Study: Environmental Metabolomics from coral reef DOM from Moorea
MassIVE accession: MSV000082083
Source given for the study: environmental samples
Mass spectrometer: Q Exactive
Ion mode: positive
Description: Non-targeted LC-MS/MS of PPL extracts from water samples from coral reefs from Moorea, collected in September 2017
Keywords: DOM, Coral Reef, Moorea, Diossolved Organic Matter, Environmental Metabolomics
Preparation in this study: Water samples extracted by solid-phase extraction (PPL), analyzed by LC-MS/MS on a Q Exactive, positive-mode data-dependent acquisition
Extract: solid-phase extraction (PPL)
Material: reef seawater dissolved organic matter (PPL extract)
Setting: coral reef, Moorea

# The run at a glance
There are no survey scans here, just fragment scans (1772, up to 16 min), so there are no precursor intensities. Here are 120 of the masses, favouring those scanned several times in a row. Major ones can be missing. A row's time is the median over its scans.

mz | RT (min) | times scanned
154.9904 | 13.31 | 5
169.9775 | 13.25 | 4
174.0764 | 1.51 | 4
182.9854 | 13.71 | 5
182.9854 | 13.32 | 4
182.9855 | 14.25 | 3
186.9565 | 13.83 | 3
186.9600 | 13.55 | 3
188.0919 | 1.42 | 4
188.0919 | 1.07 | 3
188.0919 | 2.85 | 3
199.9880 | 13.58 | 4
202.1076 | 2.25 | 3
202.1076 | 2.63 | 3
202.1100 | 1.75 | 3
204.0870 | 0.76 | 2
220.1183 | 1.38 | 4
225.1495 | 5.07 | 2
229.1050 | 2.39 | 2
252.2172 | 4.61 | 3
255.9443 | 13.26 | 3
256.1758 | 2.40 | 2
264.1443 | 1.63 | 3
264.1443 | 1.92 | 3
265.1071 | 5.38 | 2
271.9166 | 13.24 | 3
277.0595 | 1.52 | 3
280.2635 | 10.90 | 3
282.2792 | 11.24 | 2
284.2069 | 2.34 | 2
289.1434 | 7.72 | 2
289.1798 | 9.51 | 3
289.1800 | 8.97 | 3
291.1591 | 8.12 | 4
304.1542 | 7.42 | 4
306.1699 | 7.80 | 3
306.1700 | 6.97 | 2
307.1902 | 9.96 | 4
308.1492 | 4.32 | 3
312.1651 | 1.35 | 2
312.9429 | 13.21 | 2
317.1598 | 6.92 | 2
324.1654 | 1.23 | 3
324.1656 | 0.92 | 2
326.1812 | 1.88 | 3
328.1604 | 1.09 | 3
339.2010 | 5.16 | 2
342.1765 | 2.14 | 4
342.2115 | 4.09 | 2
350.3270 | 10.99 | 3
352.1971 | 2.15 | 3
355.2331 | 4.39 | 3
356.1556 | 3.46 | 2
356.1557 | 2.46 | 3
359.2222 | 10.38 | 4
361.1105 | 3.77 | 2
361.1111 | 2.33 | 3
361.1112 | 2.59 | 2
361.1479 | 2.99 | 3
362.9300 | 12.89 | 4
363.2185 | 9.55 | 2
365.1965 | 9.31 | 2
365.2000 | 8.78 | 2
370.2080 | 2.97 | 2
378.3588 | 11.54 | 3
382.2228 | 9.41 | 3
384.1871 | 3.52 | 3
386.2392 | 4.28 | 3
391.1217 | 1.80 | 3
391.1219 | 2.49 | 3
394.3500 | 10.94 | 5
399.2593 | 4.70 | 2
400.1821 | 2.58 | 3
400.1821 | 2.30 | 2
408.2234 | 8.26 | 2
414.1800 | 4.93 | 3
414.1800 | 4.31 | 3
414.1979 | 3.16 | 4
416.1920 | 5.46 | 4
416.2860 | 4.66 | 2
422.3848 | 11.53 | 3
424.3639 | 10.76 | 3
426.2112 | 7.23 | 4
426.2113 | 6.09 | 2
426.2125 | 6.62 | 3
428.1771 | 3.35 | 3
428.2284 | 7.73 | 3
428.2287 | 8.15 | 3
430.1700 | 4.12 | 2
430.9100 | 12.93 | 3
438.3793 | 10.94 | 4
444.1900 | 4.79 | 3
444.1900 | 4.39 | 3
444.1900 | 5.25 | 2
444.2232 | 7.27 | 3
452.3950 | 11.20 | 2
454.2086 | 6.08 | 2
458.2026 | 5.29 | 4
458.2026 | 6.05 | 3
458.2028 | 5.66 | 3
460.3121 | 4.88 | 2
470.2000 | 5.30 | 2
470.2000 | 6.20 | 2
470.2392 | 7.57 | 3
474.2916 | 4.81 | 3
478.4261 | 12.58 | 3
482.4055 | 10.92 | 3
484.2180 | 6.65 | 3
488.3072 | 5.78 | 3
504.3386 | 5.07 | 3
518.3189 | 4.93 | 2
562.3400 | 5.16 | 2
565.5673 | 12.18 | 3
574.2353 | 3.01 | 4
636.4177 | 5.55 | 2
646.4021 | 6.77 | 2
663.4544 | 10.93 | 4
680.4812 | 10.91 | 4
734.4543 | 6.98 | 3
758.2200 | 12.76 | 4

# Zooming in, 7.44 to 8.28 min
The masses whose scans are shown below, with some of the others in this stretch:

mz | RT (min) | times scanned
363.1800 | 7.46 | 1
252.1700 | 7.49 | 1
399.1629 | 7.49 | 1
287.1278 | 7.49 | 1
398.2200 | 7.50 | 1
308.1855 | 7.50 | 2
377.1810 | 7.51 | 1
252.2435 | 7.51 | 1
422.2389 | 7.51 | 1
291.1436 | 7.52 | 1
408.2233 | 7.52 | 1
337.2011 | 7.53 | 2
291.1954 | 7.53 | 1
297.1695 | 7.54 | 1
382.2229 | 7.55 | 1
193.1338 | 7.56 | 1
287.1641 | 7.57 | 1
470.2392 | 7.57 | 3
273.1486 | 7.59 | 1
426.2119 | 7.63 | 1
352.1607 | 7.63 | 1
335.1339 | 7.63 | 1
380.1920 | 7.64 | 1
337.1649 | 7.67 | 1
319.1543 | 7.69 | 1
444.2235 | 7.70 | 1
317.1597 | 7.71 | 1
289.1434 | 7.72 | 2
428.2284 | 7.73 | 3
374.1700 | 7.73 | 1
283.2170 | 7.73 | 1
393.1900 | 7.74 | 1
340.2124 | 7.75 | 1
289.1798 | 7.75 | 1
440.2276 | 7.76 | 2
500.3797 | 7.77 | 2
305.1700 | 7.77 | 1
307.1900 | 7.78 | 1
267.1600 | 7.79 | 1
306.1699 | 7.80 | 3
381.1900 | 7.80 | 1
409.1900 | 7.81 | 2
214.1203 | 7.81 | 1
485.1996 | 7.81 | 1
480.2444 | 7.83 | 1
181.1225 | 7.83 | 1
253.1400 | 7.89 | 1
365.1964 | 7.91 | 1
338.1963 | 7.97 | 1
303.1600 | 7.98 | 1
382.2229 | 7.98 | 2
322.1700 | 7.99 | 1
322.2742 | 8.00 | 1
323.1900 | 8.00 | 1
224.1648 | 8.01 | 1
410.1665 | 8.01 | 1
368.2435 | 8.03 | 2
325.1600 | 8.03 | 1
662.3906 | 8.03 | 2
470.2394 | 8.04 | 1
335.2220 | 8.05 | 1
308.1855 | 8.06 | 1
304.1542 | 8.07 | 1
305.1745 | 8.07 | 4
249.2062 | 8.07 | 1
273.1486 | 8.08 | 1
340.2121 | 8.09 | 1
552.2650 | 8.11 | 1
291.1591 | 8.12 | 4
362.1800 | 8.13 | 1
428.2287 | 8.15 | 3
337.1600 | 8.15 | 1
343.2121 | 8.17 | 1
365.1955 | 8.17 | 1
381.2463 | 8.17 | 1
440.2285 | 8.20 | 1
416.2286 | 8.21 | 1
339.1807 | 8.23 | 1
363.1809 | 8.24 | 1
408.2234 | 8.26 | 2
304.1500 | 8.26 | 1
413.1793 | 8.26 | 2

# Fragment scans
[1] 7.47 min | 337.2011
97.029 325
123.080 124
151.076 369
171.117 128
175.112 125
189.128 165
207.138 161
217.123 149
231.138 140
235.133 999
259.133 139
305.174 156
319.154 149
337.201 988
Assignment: Ion formula C19H29O5+; adduct and structure open. Confidence 1.00.
Peak assignments:
- m/z 97.029 C5H5O2+
- m/z 123.080 C8H11O+
- m/z 151.076 C9H11O2+ (C10H18O3 lost)
- m/z 171.117 C13H15+ (C6H14O5 lost)
- m/z 175.112 C12H15O+ (C7H14O4 lost)
- m/z 189.128 C13H17O+ (C6H12O4 lost)
- m/z 207.138 C13H19O2+ (C6H10O3 lost)
- m/z 217.123 C14H17O2+ (C5H12O3 lost)
- m/z 231.138 C15H19O2+ (C4H10O3 lost)
- m/z 235.133 C14H19O3+ (C5H10O2 lost)
- m/z 259.133 C16H19O3+
- m/z 305.174 C18H25O4+ (CH4O lost)
- m/z 337.201 C19H29O5+ (precursor)

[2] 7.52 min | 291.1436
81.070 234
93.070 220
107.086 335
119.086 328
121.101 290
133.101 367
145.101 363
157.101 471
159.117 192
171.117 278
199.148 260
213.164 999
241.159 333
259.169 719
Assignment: Ion C13H23O7+, likely [M+H]+ of C13H22O7; structure open. This scan alone may not settle the call. Confidence 0.91.
Peak assignments:
- m/z 81.070 C6H9+
- m/z 93.070 C7H9+ (C6H14O7 lost)
- m/z 107.086 C8H11+ (C5H12O7 lost)
- m/z 119.086 C9H11+
- m/z 121.101 C9H13+ (C4H10O7 lost)
- m/z 133.101 C10H13+
- m/z 145.101 C11H13+
- m/z 157.101 C12H13+
- m/z 159.117 C12H15+

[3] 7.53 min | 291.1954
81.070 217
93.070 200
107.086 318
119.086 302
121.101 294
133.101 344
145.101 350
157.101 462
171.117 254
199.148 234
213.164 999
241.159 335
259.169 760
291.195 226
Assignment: Ion formula C18H27O3+; adduct and structure open. Confidence 1.00.
Peak assignments:
- m/z 81.070 C6H9+
- m/z 93.070 C7H9+ (C11H18O3 lost)
- m/z 107.086 C8H11+ (C10H16O3 lost)
- m/z 119.086 C9H11+ (C9H16O3 lost)
- m/z 121.101 C9H13+ (C9H14O3 lost)
- m/z 133.101 C10H13+ (C8H14O3 lost)
- m/z 145.101 C11H13+ (C7H14O3 lost)
- m/z 157.101 C12H13+ (C6H14O3 lost)
- m/z 171.117 C13H15+ (C5H12O3 lost)
- m/z 199.148 C15H19+ (C3H8O3 lost)
- m/z 213.164 C16H21+ (C2H6O3 lost)
- m/z 241.159 C17H21O+
- m/z 259.169 C17H23O2+ (CH4O lost)
- m/z 291.195 C18H27O3+ (precursor)

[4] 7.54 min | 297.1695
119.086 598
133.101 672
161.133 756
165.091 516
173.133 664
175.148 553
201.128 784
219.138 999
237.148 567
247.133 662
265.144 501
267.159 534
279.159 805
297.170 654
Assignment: Ion formula C16H25O5+; adduct and structure open. Confidence 1.00.
Peak assignments:
- m/z 119.086 C9H11+ (C7H14O5 lost)
- m/z 133.101 C10H13+ (C6H12O5 lost)
- m/z 161.133 C12H17+ (C4H8O5 lost)
- m/z 165.091 C10H13O2+ (C6H12O3 lost)
- m/z 173.133 C13H17+ (C3H8O5 lost)
- m/z 175.148 C13H19+ (C3H6O5 lost)
- m/z 201.128 C14H17O+
- m/z 219.138 C14H19O2+ (C2H6O3 lost)
- m/z 237.148 C14H21O3+ (C2H4O2 lost)
- m/z 247.133 C15H19O3+
- m/z 265.144 C15H21O4+ (CH4O lost)
- m/z 267.159 C15H23O4+ (CH2O lost)
- m/z 279.159 C16H23O4+ (H2O lost)
- m/z 297.170 C16H25O5+ (precursor)

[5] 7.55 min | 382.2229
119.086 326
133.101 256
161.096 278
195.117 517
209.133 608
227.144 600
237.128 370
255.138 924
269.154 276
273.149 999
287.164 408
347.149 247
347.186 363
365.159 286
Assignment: Ion C20H32NO6+, likely [M+NH4]+ of C20H28O6; structure open. Confidence 0.98.
Peak assignments:
- m/z 119.086 C9H11+
- m/z 133.101 C10H13+
- m/z 161.096 C11H13O+
- m/z 195.117 C15H15+
- m/z 209.133 C16H17+
- m/z 237.128 C17H17O+
- m/z 255.138 C17H19O2+
- m/z 269.154 C18H21O2+
- m/z 273.149 C17H21O3+
- m/z 287.164 C18H23O3+
- m/z 347.186 C20H27O5+ (H2O + NH3 lost)

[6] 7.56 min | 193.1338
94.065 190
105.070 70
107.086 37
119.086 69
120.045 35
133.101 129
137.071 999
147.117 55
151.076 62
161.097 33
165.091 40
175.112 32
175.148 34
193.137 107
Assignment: Ion C11H17N2O+, likely [M+H]+ of C11H16N2O; structure open. Confidence 0.98. Class: Benzene and substituted derivatives.
Peak assignments:
- m/z 94.065 C6H8N+ (C5H9NO lost)
- m/z 105.070 C8H9+ (C3H8N2O lost)
- m/z 119.086 C9H11+ (C2H6N2O lost)
- m/z 133.101 C10H13+ (CH4N2O lost)
- m/z 137.071 C7H9N2O+ (C4H8 lost)

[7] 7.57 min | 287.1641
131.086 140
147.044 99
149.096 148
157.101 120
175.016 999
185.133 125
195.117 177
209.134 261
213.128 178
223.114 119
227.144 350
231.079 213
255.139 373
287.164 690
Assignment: Ion formula C18H23O3+; adduct and structure open. Confidence 1.00.
Peak assignments:
- m/z 131.086 C10H11+ (C8H12O3 lost)
- m/z 147.044 C9H7O2+ (C9H16O lost)
- m/z 149.096 C10H13O+ (C8H10O2 lost)
- m/z 157.101 C12H13+ (C6H10O3 lost)
- m/z 185.133 C14H17+ (C4H6O3 lost)
- m/z 195.117 C15H15+ (C3H8O3 lost)
- m/z 209.134 C16H17+ (C2H6O3 lost)
- m/z 213.128 C15H17O+ (C3H6O2 lost)
- m/z 227.144 C16H19O+ (C2H4O2 lost)
- m/z 255.139 C17H19O2+ (CH4O lost)
- m/z 287.164 C18H23O3+ (precursor)

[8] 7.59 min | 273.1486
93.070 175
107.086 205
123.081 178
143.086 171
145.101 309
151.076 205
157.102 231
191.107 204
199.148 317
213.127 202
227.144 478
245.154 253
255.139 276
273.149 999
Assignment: Ion formula C17H21O3+; adduct and structure open. Confidence 1.00.
Peak assignments:
- m/z 93.070 C7H9+ (C10H12O3 lost)
- m/z 107.086 C8H11+ (C9H10O3 lost)
- m/z 123.081 C8H11O+ (C9H10O2 lost)
- m/z 143.086 C11H11+ (C6H10O3 lost)
- m/z 145.101 C11H13+ (C6H8O3 lost)
- m/z 151.076 C9H11O2+ (C8H10O lost)
- m/z 157.102 C12H13+ (C5H8O3 lost)
- m/z 191.107 C12H15O2+ (C5H6O lost)
- m/z 199.148 C15H19+ (C2H2O3 lost)
- m/z 213.127 C15H17O+ (C2H4O2 lost)
- m/z 227.144 C16H19O+ (CH2O2 lost)
- m/z 245.154 C16H21O2+ (CO lost)
- m/z 255.139 C17H19O2+ (H2O lost)
- m/z 273.149 C17H21O3+ (precursor)

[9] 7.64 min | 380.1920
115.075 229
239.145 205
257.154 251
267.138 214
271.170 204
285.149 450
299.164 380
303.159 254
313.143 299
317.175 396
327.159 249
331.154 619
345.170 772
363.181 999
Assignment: Tentative composition C16H30NO9+. This ion alone may not settle the call. Some main peaks are unassigned, so the spectrum may be mixed.

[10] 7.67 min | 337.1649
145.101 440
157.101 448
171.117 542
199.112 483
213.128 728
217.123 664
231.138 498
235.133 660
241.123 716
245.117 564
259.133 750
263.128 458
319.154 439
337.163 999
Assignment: Ion formula C18H25O6+; adduct and structure open. Confidence 1.00.
Peak assignments:
- m/z 145.101 C11H13+ (C7H12O6 lost)
- m/z 157.101 C12H13+ (C6H12O6 lost)
- m/z 171.117 C13H15+ (C5H10O6 lost)
- m/z 199.112 C14H15O+ (C4H10O5 lost)
- m/z 213.128 C15H17O+ (C3H8O5 lost)
- m/z 217.123 C14H17O2+ (C4H8O4 lost)
- m/z 231.138 C15H19O2+ (C3H6O4 lost)
- m/z 235.133 C14H19O3+ (C4H6O3 lost)
- m/z 241.123 C16H17O2+
- m/z 245.117 C15H17O3+ (C3H8O3 lost)
- m/z 259.133 C16H19O3+ (C2H6O3 lost)
- m/z 263.128 C15H19O4+ (C3H6O2 lost)
- m/z 319.154 C18H23O5+ (H2O lost)
- m/z 337.163 C18H25O6+ (precursor)

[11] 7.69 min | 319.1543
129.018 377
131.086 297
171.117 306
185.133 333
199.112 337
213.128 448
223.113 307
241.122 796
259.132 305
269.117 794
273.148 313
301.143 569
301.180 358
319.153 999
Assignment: Ion formula C18H23O5+; adduct and structure open. Confidence 1.00.
Peak assignments:
- m/z 129.018 C5H5O4+ (C13H18O lost)
- m/z 131.086 C10H11+ (C8H12O5 lost)
- m/z 171.117 C13H15+ (C5H8O5 lost)
- m/z 185.133 C14H17+ (C4H6O5 lost)
- m/z 199.112 C14H15O+ (C4H8O4 lost)
- m/z 213.128 C15H17O+ (C3H6O4 lost)
- m/z 223.113 C16H15O+
- m/z 241.122 C16H17O2+ (C2H6O3 lost)
- m/z 269.117 C17H17O3+
- m/z 273.148 C17H21O3+ (CH2O2 lost)
- m/z 301.143 C18H21O4+ (H2O lost)
- m/z 319.153 C18H23O5+ (precursor)

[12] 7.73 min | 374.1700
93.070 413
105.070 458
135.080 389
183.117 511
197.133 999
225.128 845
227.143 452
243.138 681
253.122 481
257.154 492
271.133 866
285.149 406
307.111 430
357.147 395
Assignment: By mass alone: 135.080 C9H11O+, 105.070 C8H9+, 93.070 C7H9+. Candidate ion formulas, none certain: C19H24N3O5+ 0.33.

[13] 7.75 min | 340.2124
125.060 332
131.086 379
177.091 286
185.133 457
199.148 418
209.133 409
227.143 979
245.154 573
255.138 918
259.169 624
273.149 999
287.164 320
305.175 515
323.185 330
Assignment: Ion formula C18H30NO5+; adduct and structure open. Confidence 1.00.
Peak assignments:
- m/z 125.060 C7H9O2+
- m/z 131.086 C10H11+
- m/z 177.091 C11H13O2+ (C7H17NO3 lost)
- m/z 185.133 C14H17+
- m/z 199.148 C15H19+
- m/z 209.133 C16H17+
- m/z 227.143 C16H19O+
- m/z 245.154 C16H21O2+
- m/z 255.138 C17H19O2+
- m/z 259.169 C17H23O2+
- m/z 273.149 C17H21O3+
- m/z 287.164 C18H23O3+ (2 H2O + NH3 lost)
- m/z 305.175 C18H25O4+ (H2O + NH3 lost)
- m/z 323.185 C18H27O5+ (NH3 lost)

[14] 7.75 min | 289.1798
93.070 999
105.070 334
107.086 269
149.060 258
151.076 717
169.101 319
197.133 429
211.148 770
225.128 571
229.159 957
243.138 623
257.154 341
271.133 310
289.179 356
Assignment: Ion formula C18H25O3+; adduct and structure open. Confidence 1.00.
Peak assignments:
- m/z 93.070 C7H9+ (C11H16O3 lost)
- m/z 105.070 C8H9+ (C10H16O3 lost)
- m/z 107.086 C8H11+ (C10H14O3 lost)
- m/z 149.060 C9H9O2+ (C9H16O lost)
- m/z 151.076 C9H11O2+ (C9H14O lost)
- m/z 169.101 C13H13+ (C5H12O3 lost)
- m/z 197.133 C15H17+ (C3H8O3 lost)
- m/z 211.148 C16H19+ (C2H6O3 lost)
- m/z 225.128 C16H17O+
- m/z 229.159 C16H21O+ (C2H4O2 lost)
- m/z 243.138 C16H19O2+ (C2H6O lost)
- m/z 257.154 C17H21O2+ (CH4O lost)
- m/z 289.179 C18H25O3+ (precursor)

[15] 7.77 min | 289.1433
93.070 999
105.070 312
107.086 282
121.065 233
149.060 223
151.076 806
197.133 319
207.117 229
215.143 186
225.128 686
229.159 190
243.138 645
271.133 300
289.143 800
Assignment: Ion formula C17H21O4+; adduct and structure open. Confidence 1.00.
Peak assignments:
- m/z 93.070 C7H9+ (C10H12O4 lost)
- m/z 105.070 C8H9+ (C9H12O4 lost)
- m/z 107.086 C8H11+ (C9H10O4 lost)
- m/z 121.065 C8H9O+ (C9H12O3 lost)
- m/z 149.060 C9H9O2+ (C8H12O2 lost)
- m/z 151.076 C9H11O2+ (C8H10O2 lost)
- m/z 197.133 C15H17+ (C2H4O4 lost)
- m/z 207.117 C16H15+
- m/z 215.143 C15H19O+ (C2H2O3 lost)
- m/z 225.128 C16H17O+ (CH2O2 + H2O lost)
- m/z 243.138 C16H19O2+ (CH2O2 lost)
- m/z 271.133 C17H19O3+ (H2O lost)
- m/z 289.143 C17H21O4+ (precursor)

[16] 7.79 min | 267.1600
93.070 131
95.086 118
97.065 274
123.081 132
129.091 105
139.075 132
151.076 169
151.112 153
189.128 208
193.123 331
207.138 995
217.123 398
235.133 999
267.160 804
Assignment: Ion formula C15H23O4+; adduct and structure open. Confidence 1.00.
Peak assignments:
- m/z 93.070 C7H9+ (C8H14O4 lost)
- m/z 95.086 C7H11+ (C8H12O4 lost)
- m/z 97.065 C6H9O+ (C9H14O3 lost)
- m/z 123.081 C8H11O+ (C7H12O3 lost)
- m/z 129.091 C7H13O2+ (C8H10O2 lost)
- m/z 139.075 C8H11O2+ (C7H12O2 lost)
- m/z 151.076 C9H11O2+ (C6H12O2 lost)
- m/z 151.112 C10H15O+ (C5H8O3 lost)
- m/z 189.128 C13H17O+ (C2H6O3 lost)
- m/z 193.123 C12H17O2+ (C3H6O2 lost)
- m/z 207.138 C13H19O2+ (C2H4O2 lost)
- m/z 217.123 C14H17O2+
- m/z 235.133 C14H19O3+ (CH4O lost)
- m/z 267.160 C15H23O4+ (precursor)

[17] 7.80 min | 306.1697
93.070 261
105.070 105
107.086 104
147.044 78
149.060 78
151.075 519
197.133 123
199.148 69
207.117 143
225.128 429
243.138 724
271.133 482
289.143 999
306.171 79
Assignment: Ion C17H24NO4+, likely [M+NH4]+ of C17H20O4; structure open. Confidence 0.99.
Peak assignments:
- m/z 93.070 C7H9+
- m/z 105.070 C8H9+
- m/z 107.086 C8H11+ (C9H13NO4 lost)
- m/z 147.044 C9H7O2+ (C8H17NO2 lost)
- m/z 149.060 C9H9O2+ (C8H15NO2 lost)
- m/z 151.075 C9H11O2+ (C8H13NO2 lost)
- m/z 197.133 C15H17+ (C2H7NO4 lost)
- m/z 199.148 C15H19+ (C2H5NO4 lost)
- m/z 207.117 C16H15+
- m/z 225.128 C16H17O+
- m/z 243.138 C16H19O2+ (CH5NO2 lost)
- m/z 271.133 C17H19O3+ (H2O + NH3 lost)
- m/z 289.143 C17H21O4+ (NH3 lost)
- m/z 306.171 C17H24NO4+ (precursor)

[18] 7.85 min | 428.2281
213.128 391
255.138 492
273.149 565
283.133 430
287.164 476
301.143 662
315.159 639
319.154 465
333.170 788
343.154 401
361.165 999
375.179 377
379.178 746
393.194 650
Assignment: Ion C21H34NO8+, likely [M+NH4]+ of C21H30O8; structure open. Confidence 0.95.
Peak assignments:
- m/z 213.128 C15H17O+
- m/z 283.133 C18H19O3+
- m/z 287.164 C18H23O3+
- m/z 301.143 C18H21O4+
- m/z 315.159 C19H23O4+
- m/z 319.154 C18H23O5+
- m/z 333.170 C19H25O5+
- m/z 343.154 C20H23O5+
- m/z 361.165 C20H25O6+
- m/z 375.179 C21H27O6+ (2 H2O + NH3 lost)

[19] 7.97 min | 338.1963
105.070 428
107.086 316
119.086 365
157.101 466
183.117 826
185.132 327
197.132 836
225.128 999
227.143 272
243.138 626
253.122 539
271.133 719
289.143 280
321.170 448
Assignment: Ion formula C18H28NO5+; adduct and structure open. Confidence 1.00.
Peak assignments:
- m/z 105.070 C8H9+
- m/z 107.086 C8H11+
- m/z 119.086 C9H11+
- m/z 157.101 C12H13+ (C6H15NO5 lost)
- m/z 183.117 C14H15+
- m/z 185.132 C14H17+ (C4H11NO5 lost)
- m/z 197.132 C15H17+
- m/z 225.128 C16H17O+
- m/z 227.143 C16H19O+
- m/z 243.138 C16H19O2+
- m/z 253.122 C17H17O2+
- m/z 271.133 C17H19O3+
- m/z 289.143 C17H21O4+
- m/z 321.170 C18H25O5+ (NH3 lost)

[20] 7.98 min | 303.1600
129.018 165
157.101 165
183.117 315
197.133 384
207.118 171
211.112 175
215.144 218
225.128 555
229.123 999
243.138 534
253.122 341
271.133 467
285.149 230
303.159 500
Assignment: Ion formula C18H23O4+; adduct and structure open. Confidence 0.91.
Peak assignments:
- m/z 129.018 C5H5O4+ (C13H18 lost)
- m/z 157.101 C12H13+ (C6H10O4 lost)
- m/z 183.117 C14H15+ (C4H8O4 lost)
- m/z 197.133 C15H17+ (C3H6O4 lost)
- m/z 207.118 C16H15+
- m/z 211.112 C15H15O+ (C3H8O3 lost)
- m/z 215.144 C15H19O+ (C3H4O3 lost)
- m/z 225.128 C16H17O+ (C2H6O3 lost)
- m/z 229.123 C15H17O2+ (C3H6O2 lost)
- m/z 243.138 C16H19O2+ (C2H4O2 lost)
- m/z 253.122 C17H17O2+
- m/z 271.133 C17H19O3+ (CH4O lost)
- m/z 285.149 C18H21O3+ (H2O lost)
- m/z 303.159 C18H23O4+ (precursor)

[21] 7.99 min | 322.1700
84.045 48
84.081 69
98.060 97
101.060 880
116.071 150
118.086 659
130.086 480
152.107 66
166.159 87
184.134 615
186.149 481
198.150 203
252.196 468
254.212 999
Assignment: By mass alone: 166.159 C11H20N+, 152.107 C9H14NO+, 130.086 C6H12NO2+, 118.086 C5H12NO2+, 116.071 C5H10NO2+, 101.060 C5H9O2+, 98.060 C5H8NO+, 84.081 C5H10N+.

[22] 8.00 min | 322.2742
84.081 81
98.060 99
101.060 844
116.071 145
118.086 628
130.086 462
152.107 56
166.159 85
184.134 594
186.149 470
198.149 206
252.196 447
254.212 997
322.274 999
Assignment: Ion C20H36NO2+, likely [M+H]+ of C20H35NO2; structure open. Confidence 0.89.
Peak assignments:
- m/z 84.081 C5H10N+
- m/z 98.060 C5H8NO+
- m/z 101.060 C5H9O2+
- m/z 116.071 C5H10NO2+
- m/z 118.086 C5H12NO2+
- m/z 130.086 C6H12NO2+ (C14H24 lost)
- m/z 152.107 C9H14NO+ (C11H22O lost)
- m/z 166.159 C11H20N+ (C9H16O2 lost)
- m/z 184.134 C10H18NO2+ (C10H18 lost)
- m/z 186.149 C10H20NO2+ (C10H16 lost)
- m/z 198.149 C11H20NO2+ (C9H16 lost)
- m/z 252.196 C15H26NO2+ (C5H10 lost)
- m/z 254.212 C15H28NO2+ (C5H8 lost)
- m/z 322.274 C20H36NO2+ (precursor)

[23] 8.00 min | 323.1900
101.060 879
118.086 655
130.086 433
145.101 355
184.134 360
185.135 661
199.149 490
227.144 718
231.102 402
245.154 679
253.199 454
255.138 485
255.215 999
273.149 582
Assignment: By mass alone: 145.101 C11H13+, 118.086 C5H12NO2+, 101.060 C5H9O2+.

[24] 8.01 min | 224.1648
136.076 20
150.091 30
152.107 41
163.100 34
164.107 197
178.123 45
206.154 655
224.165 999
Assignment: Ion C13H22NO2+, likely [M+H]+ of C13H21NO2; structure open. Confidence 0.86.
Peak assignments:
- m/z 150.091 C9H12NO+ (C4H10O lost)
- m/z 152.107 C9H14NO+ (C4H8O lost)
- m/z 164.107 C10H14NO+ (C3H8O lost)
- m/z 178.123 C11H16NO+ (C2H6O lost)
- m/z 206.154 C13H20NO+ (H2O lost)
- m/z 224.165 C13H22NO2+ (precursor)

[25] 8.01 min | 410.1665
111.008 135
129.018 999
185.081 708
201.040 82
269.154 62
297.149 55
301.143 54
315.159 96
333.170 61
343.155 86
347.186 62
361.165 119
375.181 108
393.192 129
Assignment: Ion C16H28NO11+, likely [M+NH4]+ of C16H24O11; structure open. Confidence 0.97.
Peak assignments:
- m/z 111.008 C5H3O3+
- m/z 129.018 C5H5O4+
- m/z 185.081 C9H13O4+
- m/z 201.040 C8H9O6+

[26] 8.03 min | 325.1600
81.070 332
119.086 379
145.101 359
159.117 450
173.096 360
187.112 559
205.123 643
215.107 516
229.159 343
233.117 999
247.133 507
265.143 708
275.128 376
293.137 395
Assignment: Likely calcium adduct ion: CaC12H31NO4S+. Confidence 0.52.

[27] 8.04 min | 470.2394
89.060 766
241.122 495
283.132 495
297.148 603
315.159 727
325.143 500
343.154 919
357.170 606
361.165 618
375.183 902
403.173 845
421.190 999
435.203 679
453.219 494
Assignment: Ion C23H36NO9+, likely [M+NH4]+ of C23H32O9; structure open. Confidence 0.92.
Peak assignments:
- m/z 89.060 C4H9O2+
- m/z 241.122 C16H17O2+
- m/z 325.143 C20H21O4+
- m/z 343.154 C20H23O5+
- m/z 357.170 C21H25O5+
- m/z 361.165 C20H25O6+
- m/z 435.203 C23H31O8+ (H2O + NH3 lost)

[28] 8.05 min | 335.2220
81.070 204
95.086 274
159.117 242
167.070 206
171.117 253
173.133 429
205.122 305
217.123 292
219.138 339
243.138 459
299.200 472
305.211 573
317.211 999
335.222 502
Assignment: Ion C20H31O4+, likely [M+H]+ of C20H30O4; structure open. Confidence 0.83.
Peak assignments:
- m/z 81.070 C6H9+
- m/z 95.086 C7H11+
- m/z 159.117 C12H15+ (C8H16O4 lost)
- m/z 167.070 C9H11O3+ (C11H20O lost)
- m/z 171.117 C13H15+ (C7H16O4 lost)
- m/z 173.133 C13H17+ (C7H14O4 lost)
- m/z 205.122 C13H17O2+ (C7H14O2 lost)
- m/z 217.123 C14H17O2+ (C6H14O2 lost)
- m/z 219.138 C14H19O2+ (C6H12O2 lost)
- m/z 299.200 C20H27O2+ (2 H2O lost)
- m/z 305.211 C19H29O3+ (CH2O lost)
- m/z 317.211 C20H29O3+ (H2O lost)
- m/z 335.222 C20H31O4+ (precursor)

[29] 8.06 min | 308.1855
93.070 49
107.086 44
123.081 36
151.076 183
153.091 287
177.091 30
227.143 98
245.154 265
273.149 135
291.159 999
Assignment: Ion C17H26NO4+, likely [M+NH4]+ of C17H22O4; structure open. Confidence 0.99.
Peak assignments:
- m/z 93.070 C7H9+
- m/z 107.086 C8H11+
- m/z 151.076 C9H11O2+ (C8H15NO2 lost)
- m/z 153.091 C9H13O2+ (C8H13NO2 lost)
- m/z 227.143 C16H19O+
- m/z 245.154 C16H21O2+ (CH5NO2 lost)
- m/z 273.149 C17H21O3+ (H2O + NH3 lost)
- m/z 291.159 C17H23O4+ (NH3 lost)

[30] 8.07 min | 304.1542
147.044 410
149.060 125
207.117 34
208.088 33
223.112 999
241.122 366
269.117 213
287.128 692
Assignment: Ion C17H22NO4+, likely [M+NH4]+ of C17H18O4; structure open. Confidence 0.96.
Peak assignments:
- m/z 147.044 C9H7O2+ (C8H15NO2 lost)
- m/z 149.060 C9H9O2+ (C8H13NO2 lost)
- m/z 223.112 C16H15O+
- m/z 241.122 C16H17O2+ (CH5NO2 lost)
- m/z 269.117 C17H17O3+ (H2O + NH3 lost)
- m/z 287.128 C17H19O4+ (NH3 lost)

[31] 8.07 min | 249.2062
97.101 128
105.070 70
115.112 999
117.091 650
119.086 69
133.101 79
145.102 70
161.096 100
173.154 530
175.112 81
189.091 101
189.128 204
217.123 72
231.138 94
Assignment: Ion C13H29O4+, likely [M+H]+ of C13H28O4; structure open. Confidence 0.99. Class: Organooxygen compounds.
Peak assignments:
- m/z 97.101 C7H13+
- m/z 105.070 C8H9+
- m/z 115.112 C7H15O+ (C6H14O3 lost)
- m/z 117.091 C6H13O2+ (C7H16O2 lost)
- m/z 119.086 C9H11+
- m/z 133.101 C10H13+
- m/z 173.154 C10H21O2+ (C3H8O2 lost)

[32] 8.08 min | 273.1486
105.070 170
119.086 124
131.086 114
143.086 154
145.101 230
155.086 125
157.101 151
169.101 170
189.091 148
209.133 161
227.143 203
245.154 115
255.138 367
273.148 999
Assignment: Ion formula C17H21O3+; adduct and structure open. Confidence 1.00.
Peak assignments:
- m/z 105.070 C8H9+ (C9H12O3 lost)
- m/z 119.086 C9H11+ (C8H10O3 lost)
- m/z 131.086 C10H11+ (C7H10O3 lost)
- m/z 143.086 C11H11+ (C6H10O3 lost)
- m/z 145.101 C11H13+ (C6H8O3 lost)
- m/z 155.086 C12H11+ (C5H10O3 lost)
- m/z 157.101 C12H13+ (C5H8O3 lost)
- m/z 169.101 C13H13+ (C4H8O3 lost)
- m/z 189.091 C12H13O2+ (C5H8O lost)
- m/z 209.133 C16H17+ (CH2O2 + H2O lost)
- m/z 227.143 C16H19O+ (CH2O2 lost)
- m/z 245.154 C16H21O2+ (CO lost)
- m/z 255.138 C17H19O2+ (H2O lost)
- m/z 273.148 C17H21O3+ (precursor)

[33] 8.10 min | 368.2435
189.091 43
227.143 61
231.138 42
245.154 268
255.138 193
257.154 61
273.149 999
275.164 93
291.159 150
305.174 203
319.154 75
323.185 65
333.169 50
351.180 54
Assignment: Ion C20H34NO5+, likely [M+NH4]+ of C20H30O5; structure open. Confidence 0.96.
Peak assignments:
- m/z 189.091 C12H13O2+
- m/z 255.138 C17H19O2+
- m/z 257.154 C17H21O2+
- m/z 273.149 C17H21O3+
- m/z 275.164 C17H23O3+
- m/z 291.159 C17H23O4+
- m/z 305.174 C18H25O4+
- m/z 323.185 C18H27O5+ (C2H7N lost)

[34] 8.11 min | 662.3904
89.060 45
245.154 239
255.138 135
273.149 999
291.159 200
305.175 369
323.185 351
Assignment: Tentative composition C36H56NO10+. Confidence 0.55.
Peak assignments:
- m/z 245.154 C16H21O2+
- m/z 255.138 C17H19O2+
- m/z 273.149 C17H21O3+
- m/z 291.159 C17H23O4+
- m/z 305.175 C18H25O4+
- m/z 323.185 C18H27O5+

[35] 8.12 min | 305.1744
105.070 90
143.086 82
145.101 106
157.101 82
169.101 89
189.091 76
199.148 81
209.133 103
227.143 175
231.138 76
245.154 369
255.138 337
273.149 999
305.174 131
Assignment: Ion formula C18H25O4+; adduct and structure open. Confidence 1.00.
Peak assignments:
- m/z 105.070 C8H9+
- m/z 143.086 C11H11+ (C7H14O4 lost)
- m/z 145.101 C11H13+ (C7H12O4 lost)
- m/z 157.101 C12H13+ (C6H12O4 lost)
- m/z 169.101 C13H13+ (C5H12O4 lost)
- m/z 189.091 C12H13O2+ (C6H12O2 lost)
- m/z 199.148 C15H19+ (C3H6O4 lost)
- m/z 209.133 C16H17+
- m/z 227.143 C16H19O+ (C2H6O3 lost)
- m/z 231.138 C15H19O2+ (C3H6O2 lost)
- m/z 245.154 C16H21O2+ (C2H4O2 lost)
- m/z 255.138 C17H19O2+
- m/z 273.149 C17H21O3+ (CH4O lost)
- m/z 305.174 C18H25O4+ (precursor)

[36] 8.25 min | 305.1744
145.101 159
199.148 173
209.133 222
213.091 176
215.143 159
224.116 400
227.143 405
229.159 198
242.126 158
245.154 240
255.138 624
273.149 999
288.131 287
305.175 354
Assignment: Ion formula C18H25O4+; adduct and structure open. Confidence 1.00.
Peak assignments:
- m/z 145.101 C11H13+ (C7H12O4 lost)
- m/z 199.148 C15H19+ (C3H6O4 lost)
- m/z 209.133 C16H17+
- m/z 215.143 C15H19O+ (C3H6O3 lost)
- m/z 227.143 C16H19O+ (C2H6O3 lost)
- m/z 229.159 C16H21O+ (C2H4O3 lost)
- m/z 245.154 C16H21O2+ (C2H4O2 lost)
- m/z 255.138 C17H19O2+
- m/z 273.149 C17H21O3+ (CH4O lost)
- m/z 305.175 C18H25O4+ (precursor)

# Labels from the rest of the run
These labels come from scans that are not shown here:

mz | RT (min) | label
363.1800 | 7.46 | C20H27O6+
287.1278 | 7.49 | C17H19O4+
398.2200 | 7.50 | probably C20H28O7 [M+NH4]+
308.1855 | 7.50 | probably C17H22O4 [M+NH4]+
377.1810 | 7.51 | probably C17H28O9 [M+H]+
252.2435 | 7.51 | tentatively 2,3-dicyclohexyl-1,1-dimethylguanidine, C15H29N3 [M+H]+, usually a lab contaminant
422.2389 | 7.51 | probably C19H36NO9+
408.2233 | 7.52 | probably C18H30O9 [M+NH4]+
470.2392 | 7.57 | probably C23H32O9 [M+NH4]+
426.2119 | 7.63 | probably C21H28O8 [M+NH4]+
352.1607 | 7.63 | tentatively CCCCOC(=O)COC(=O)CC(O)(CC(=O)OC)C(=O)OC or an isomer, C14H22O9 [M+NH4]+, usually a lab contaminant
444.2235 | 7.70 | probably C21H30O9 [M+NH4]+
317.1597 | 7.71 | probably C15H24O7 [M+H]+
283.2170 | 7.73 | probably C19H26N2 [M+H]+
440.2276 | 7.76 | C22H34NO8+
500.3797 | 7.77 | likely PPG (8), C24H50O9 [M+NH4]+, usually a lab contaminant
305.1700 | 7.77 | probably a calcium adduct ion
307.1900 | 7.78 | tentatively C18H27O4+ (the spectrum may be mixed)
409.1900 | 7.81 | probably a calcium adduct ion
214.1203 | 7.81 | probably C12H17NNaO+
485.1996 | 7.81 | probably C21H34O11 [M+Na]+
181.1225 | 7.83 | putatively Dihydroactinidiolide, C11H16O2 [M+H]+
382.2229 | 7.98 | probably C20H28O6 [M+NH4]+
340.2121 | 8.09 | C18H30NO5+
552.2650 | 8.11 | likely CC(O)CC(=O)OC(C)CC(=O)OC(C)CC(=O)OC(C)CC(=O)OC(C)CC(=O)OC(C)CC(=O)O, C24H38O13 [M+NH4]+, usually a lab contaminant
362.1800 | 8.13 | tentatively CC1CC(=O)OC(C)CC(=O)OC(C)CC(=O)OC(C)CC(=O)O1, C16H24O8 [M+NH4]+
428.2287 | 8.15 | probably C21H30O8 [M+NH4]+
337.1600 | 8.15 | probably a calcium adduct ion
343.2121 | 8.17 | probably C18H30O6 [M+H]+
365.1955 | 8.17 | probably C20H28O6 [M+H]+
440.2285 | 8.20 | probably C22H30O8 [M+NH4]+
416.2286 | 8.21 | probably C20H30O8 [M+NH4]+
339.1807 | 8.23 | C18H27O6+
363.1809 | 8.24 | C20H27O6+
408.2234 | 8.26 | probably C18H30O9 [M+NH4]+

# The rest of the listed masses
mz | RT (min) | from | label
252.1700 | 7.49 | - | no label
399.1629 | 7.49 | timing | probably [M+Na]+ of the molecule that gives 377.1810 (C17H28O9)
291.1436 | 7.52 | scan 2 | probably C13H22O7 [M+H]+
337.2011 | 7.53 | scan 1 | C19H29O5+
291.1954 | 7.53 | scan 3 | C18H27O3+
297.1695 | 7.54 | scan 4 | C16H25O5+
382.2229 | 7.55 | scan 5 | probably C20H28O6 [M+NH4]+
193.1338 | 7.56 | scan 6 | probably C11H16N2O [M+H]+
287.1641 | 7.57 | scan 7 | C18H23O3+
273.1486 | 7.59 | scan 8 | C17H21O3+
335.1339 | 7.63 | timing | probably [M+H]+ of the molecule that gives 352.1607 (tentatively CCCCOC(=O)COC(=O)CC(O)(CC(=O)OC)C(=O)OC or an isomer), usually a lab contaminant
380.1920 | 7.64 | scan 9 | tentatively C16H30NO9+ (the spectrum may be mixed)
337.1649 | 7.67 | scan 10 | C18H25O6+
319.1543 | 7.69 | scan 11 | C18H23O5+
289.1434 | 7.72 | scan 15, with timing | probably [M+H]+ of the molecule that gives 306.1699 (C17H20O4)
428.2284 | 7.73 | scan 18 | probably C21H30O8 [M+NH4]+
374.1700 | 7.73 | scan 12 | no label
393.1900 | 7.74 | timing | probably [M+H-H2O]+ of the molecule that gives 428.2284 (C21H30O8)
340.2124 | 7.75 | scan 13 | C18H30NO5+
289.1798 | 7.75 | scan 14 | C18H25O3+
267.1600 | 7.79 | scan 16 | C15H23O4+
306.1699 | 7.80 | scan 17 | probably C17H20O4 [M+NH4]+
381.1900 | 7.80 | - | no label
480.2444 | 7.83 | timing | probably [M+NH4]+ of the molecule that gives 485.1996 (C21H34O11)
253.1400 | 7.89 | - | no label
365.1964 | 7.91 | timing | probably [M+H]+ of the molecule that gives 382.2229 (C20H28O6)
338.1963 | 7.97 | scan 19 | C18H28NO5+
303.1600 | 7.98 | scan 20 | C18H23O4+
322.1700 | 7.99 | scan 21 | no label
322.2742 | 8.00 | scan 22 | probably C20H35NO2 [M+H]+
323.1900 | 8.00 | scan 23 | no label
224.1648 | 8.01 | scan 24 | probably C13H21NO2 [M+H]+
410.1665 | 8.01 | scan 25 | probably C16H24O11 [M+NH4]+
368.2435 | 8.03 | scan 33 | probably C20H30O5 [M+NH4]+
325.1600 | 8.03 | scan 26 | probably a calcium adduct ion
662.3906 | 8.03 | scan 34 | tentatively C36H56NO10+
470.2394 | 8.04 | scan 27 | probably C23H32O9 [M+NH4]+
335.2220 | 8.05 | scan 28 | probably C20H30O4 [M+H]+
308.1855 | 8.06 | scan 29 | probably C17H22O4 [M+NH4]+
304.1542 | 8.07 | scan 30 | probably C17H18O4 [M+NH4]+
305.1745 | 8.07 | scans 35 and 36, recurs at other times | C18H25O4+ (perhaps background, or a peak's tail)
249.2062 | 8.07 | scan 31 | probably C13H28O4 [M+H]+
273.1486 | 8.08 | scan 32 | C17H21O3+
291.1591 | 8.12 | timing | probably [M+H]+ of the molecule that gives 308.1855 (C17H22O4)
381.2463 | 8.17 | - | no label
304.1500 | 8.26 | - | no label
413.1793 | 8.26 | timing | probably [M+Na]+ of the molecule that gives 408.2234 (C18H30O9)

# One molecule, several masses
- At 7.51 min, 2 masses probably come from one molecule, C17H28O9: 377.1810 [M+H]+ and 399.1629 [M+Na]+.
- At 7.63 min, 2 masses probably come from one molecule, tentatively CCCCOC(=O)COC(=O)CC(O)(CC(=O)OC)C(=O)OC or an isomer (C14H22O9), usually a lab contaminant: 352.1607 [M+NH4]+ and 335.1339 [M+H]+.
- At 7.73 min, 2 masses probably come from one molecule, C21H30O8: 428.2284 [M+NH4]+ and 393.1900 [M+H-H2O]+.
- At 7.80 min, 2 masses probably come from one molecule, C17H20O4: 306.1699 [M+NH4]+ and 289.1434 [M+H]+.
- At 7.81 min, 2 masses probably come from one molecule, C21H34O11: 485.1996 [M+Na]+ and 480.2444 [M+NH4]+.
- At 7.98 min, 2 masses probably come from one molecule, C20H28O6: 382.2229 [M+NH4]+ and 365.1964 [M+H]+.
- At 8.06 min, 2 masses probably come from one molecule, C17H22O4: 308.1855 [M+NH4]+ and 291.1591 [M+H]+.
- At 8.26 min, 2 masses probably come from one molecule, C18H30O9: 408.2234 [M+NH4]+ and 413.1793 [M+Na]+.